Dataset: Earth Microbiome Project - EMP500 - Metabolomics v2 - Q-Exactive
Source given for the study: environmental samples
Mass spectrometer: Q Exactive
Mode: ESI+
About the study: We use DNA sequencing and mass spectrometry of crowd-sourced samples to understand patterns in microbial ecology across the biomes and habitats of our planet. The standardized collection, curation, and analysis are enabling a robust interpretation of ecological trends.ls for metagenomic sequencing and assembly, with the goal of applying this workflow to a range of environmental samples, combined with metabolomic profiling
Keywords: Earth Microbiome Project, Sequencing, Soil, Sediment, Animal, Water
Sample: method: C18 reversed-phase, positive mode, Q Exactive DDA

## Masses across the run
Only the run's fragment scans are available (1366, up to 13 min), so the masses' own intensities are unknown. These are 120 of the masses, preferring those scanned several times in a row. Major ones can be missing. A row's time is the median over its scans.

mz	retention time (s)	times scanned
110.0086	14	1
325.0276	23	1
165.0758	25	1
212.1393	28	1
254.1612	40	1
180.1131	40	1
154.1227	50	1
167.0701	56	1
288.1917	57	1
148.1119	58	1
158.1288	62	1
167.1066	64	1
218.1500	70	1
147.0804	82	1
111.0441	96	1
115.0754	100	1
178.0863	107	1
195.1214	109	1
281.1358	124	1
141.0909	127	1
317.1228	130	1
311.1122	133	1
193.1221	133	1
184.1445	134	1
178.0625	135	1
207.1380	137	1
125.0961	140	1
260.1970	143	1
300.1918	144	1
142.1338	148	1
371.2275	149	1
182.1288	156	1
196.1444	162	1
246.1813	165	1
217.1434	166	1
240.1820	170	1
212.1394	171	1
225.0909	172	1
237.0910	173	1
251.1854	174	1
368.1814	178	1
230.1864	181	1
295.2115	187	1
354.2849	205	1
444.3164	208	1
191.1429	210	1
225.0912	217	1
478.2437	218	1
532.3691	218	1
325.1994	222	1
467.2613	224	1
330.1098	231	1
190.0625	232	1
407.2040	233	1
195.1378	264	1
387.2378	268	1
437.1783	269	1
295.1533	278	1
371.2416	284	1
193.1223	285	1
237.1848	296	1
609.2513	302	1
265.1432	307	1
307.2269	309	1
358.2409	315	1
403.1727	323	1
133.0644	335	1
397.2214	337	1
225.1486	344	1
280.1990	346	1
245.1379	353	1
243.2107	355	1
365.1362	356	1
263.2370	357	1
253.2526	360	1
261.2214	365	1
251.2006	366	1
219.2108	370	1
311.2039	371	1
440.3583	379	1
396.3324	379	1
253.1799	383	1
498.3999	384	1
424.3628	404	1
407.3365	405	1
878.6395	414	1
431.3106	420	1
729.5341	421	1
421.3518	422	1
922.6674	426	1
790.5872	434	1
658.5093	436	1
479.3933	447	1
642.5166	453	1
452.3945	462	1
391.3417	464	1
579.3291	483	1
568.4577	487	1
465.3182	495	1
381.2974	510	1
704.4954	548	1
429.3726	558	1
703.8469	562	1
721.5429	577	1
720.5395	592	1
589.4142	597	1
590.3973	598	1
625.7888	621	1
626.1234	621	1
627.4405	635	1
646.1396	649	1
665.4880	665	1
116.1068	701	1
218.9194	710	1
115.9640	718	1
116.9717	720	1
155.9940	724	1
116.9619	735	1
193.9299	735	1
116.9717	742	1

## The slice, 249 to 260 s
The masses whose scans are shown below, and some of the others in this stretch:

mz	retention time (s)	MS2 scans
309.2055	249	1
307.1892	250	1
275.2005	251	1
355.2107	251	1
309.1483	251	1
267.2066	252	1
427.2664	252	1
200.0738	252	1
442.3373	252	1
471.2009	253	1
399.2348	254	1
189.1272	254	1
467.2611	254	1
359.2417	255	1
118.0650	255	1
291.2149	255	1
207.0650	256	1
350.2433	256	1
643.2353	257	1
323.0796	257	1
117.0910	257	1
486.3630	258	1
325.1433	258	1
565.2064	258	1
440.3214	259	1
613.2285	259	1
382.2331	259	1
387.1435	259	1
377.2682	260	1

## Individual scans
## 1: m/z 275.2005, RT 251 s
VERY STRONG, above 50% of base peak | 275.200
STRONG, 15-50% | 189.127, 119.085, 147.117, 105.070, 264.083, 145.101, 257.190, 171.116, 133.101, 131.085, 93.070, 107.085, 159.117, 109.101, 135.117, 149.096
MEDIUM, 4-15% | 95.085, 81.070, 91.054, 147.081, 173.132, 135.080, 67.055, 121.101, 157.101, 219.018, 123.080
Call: Ion formula C18H27O2+; adduct and structure open. (p = 1.00)

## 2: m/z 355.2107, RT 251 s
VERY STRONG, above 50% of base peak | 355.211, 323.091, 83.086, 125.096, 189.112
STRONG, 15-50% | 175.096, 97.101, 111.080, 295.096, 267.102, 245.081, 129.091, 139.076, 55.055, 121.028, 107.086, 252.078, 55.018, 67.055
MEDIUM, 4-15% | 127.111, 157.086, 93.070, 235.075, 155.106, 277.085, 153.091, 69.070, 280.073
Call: Peaks explained: 189.112 C9H17O4+, 175.096 C8H15O4+, 125.096 C8H13O+, 111.080 C7H11O+, 97.101 C7H13+, 83.086 C6H11+. Ion formula probably C19H31O6+. (p = 0.88)

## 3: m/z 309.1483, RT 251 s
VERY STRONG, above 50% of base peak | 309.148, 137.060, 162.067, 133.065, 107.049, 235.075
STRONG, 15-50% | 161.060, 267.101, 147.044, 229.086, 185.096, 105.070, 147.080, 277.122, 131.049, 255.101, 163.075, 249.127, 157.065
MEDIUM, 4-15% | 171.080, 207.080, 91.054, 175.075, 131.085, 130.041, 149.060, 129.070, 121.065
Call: Ion formula C20H21O3+; adduct and structure open. (p = 0.98)

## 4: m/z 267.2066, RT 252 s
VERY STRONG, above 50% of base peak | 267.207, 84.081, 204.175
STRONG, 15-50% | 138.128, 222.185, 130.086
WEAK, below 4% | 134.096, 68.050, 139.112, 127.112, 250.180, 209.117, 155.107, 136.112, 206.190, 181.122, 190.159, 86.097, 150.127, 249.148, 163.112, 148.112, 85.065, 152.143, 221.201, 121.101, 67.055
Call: Ion formula C15H27N2O2+; adduct and structure open. (p = 0.99) Likely class: Carboxylic acids and derivatives.

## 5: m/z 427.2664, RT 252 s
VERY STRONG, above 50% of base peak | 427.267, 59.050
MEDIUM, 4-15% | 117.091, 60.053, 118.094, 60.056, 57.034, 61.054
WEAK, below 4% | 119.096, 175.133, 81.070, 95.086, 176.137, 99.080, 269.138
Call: Low-mass fragments fit 117.091 C6H13O2+, 59.050 C3H7O+, 57.034 C3H5O+. Candidate ion formulas, none certain: C21H40NaO7+, score 0.11.

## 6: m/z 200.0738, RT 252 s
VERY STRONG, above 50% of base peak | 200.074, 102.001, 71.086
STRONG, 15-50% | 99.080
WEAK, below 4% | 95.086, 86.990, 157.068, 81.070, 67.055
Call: Fragment formulas: 102.001 C3H4NOS+, 99.080 C6H11O+, 95.086 C7H11+, 71.086 C5H11+. Ion C9H14NO2S+, likely [M+H]+ of C9H13NO2S; structure open. (p = 0.95)

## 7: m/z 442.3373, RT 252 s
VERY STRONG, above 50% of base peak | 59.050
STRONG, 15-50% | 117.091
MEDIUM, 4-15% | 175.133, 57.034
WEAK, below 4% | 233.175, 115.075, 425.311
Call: Likely PPG (7), CC(O)COC(C)COC(C)COC(C)COC(C)COC(C)COC(C)CO (C21H44O8, [M+NH4]+). (p = 0.86). Likely class: Organooxygen compounds.
Chance of each structure for C21H44O8 [M+NH4]+: 0.86 PPG (7), CC(O)COC(C)COC(C)COC(C)COC(C)COC(C)COC(C)CO; 0.03 CC(O)COCC(C)OCC(C)OCC(C)OCC(C)OCC(C)OCC(C)O; 0.11 something else

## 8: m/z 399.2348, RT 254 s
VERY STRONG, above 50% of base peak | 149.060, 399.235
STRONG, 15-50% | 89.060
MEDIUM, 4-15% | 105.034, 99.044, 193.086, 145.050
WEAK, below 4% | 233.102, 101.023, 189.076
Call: Ion C19H36NaO7+, likely [M+Na]+ of C19H36O7; structure open. This scan alone may not settle the call. (p = 0.73)

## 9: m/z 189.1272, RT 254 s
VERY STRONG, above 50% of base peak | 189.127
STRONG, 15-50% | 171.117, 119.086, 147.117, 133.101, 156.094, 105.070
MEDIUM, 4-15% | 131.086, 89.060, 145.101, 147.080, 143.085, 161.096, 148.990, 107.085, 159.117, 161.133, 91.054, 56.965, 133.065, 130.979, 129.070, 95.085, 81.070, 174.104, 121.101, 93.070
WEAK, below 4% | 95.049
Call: Ion formula C13H17O+; adduct and structure open. (p = 1.00)

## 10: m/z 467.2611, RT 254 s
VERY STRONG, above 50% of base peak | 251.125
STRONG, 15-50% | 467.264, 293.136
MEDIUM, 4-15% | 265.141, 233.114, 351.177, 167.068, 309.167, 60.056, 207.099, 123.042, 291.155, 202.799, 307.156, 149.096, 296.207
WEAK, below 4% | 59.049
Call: Peaks explained: 293.136 C14H22NaO5+, 265.141 C13H22NaO4+, 251.125 C12H20NaO4+. Ion formula probably C23H40NaO8+. (p = 0.70)

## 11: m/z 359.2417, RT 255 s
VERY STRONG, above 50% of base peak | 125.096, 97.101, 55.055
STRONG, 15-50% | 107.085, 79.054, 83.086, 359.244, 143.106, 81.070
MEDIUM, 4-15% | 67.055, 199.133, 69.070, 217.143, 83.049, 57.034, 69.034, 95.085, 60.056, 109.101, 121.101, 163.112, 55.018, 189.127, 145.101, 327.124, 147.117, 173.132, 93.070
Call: Ion formula probably C19H35O6+. This ion alone may not settle the call. (p = 0.85)

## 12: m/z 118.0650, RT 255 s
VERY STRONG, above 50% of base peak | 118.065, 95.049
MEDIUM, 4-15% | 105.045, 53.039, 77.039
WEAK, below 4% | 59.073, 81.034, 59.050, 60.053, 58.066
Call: Assigned ions: 77.039 C6H5+, 53.039 C4H5+. Ion formula probably C8H8N+.

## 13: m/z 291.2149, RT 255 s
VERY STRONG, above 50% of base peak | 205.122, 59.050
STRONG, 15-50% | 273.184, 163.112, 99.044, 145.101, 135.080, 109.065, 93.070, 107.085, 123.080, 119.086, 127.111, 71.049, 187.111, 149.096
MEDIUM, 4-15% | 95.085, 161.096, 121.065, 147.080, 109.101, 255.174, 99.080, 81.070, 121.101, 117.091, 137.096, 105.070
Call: Low-mass fragments fit 145.101 C11H13+, 119.086 C9H11+, 107.085 C8H11+, 93.070 C7H9+, 59.050 C3H7O+.

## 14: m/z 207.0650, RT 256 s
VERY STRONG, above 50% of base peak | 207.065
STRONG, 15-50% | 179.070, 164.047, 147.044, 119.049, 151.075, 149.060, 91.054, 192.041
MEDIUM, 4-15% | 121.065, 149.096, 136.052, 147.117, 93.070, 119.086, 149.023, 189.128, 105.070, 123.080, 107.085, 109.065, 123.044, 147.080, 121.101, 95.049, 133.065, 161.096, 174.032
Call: Fragment formulas: 179.070 C10H11O3+, 147.044 C9H7O2+. Ion formula C11H11O4+; adduct and structure open. (p = 1.00)

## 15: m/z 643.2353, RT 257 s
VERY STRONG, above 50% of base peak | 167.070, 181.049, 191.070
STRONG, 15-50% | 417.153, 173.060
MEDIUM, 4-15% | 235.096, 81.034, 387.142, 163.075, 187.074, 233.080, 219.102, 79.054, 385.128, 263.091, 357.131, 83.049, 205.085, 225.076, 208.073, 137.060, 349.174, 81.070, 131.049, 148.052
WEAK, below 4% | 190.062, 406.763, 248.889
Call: Fragment formulas: 191.070 C11H11O3+, 181.049 C9H9O4+, 167.070 C9H11O3+. Ion C33H39O13+, likely [M+H]+ of C33H38O13; structure open. (p = 0.87) Likely class: Furanoid lignans.

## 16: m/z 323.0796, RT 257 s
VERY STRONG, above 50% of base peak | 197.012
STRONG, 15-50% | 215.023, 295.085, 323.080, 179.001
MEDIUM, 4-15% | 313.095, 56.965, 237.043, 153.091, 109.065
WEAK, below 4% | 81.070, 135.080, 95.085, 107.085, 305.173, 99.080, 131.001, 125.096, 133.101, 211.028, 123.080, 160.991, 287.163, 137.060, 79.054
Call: Reads as metal adduct ion. (p = 0.71)

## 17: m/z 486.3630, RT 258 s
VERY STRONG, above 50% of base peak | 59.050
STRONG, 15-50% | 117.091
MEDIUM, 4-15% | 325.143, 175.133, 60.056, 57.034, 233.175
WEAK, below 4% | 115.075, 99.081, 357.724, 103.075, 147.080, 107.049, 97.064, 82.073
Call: Ion formula probably C23H52NO9+. (p = 0.57).
Chance of each structure for C23H48O9 [M+NH4]+: 0.11 CC(CO)OCC(C)OCC(C)OCC(C)OCC(C)OCC(C)OCC(C)OCCO (in silico); 0.03 CC(O)COC(C)COC(C)COC(C)COC(C)COC(C)COC(C)COCCO (in silico); 0.86 something else

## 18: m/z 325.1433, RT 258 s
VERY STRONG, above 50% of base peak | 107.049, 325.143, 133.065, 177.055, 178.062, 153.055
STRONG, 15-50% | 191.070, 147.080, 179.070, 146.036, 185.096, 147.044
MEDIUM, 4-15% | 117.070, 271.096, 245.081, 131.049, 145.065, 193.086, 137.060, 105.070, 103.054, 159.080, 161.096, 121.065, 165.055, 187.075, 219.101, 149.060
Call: Assigned ions: 177.055 C10H9O3+, 133.065 C9H9O+, 107.049 C7H7O+. Ion formula C20H21O4+; adduct and structure open. (p = 0.99)

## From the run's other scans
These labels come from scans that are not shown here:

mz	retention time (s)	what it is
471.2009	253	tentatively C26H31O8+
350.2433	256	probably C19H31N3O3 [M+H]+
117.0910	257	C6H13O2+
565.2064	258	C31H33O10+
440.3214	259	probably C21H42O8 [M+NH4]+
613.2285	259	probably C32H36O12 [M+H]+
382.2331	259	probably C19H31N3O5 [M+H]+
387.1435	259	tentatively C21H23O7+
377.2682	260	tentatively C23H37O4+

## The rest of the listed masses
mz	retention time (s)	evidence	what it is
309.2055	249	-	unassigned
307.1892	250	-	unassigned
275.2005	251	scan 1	C18H27O2+
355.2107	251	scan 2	tentatively C19H31O6+
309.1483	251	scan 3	C20H21O3+
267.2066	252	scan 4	C15H27N2O2+
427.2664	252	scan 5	unassigned
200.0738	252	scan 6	probably C9H13NO2S [M+H]+
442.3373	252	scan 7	likely PPG (7), C21H44O8 [M+NH4]+, usually a lab contaminant
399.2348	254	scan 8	probably C19H36O7 [M+Na]+
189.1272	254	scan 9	C13H17O+
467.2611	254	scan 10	tentatively C23H40NaO8+
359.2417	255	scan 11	tentatively C19H35O6+
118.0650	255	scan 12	tentatively C8H8N+
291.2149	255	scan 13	unassigned
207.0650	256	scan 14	C11H11O4+
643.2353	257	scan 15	probably C33H38O13 [M+H]+
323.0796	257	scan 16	probably a metal adduct ion
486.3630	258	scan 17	tentatively C23H52NO9+
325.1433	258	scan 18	C20H21O4+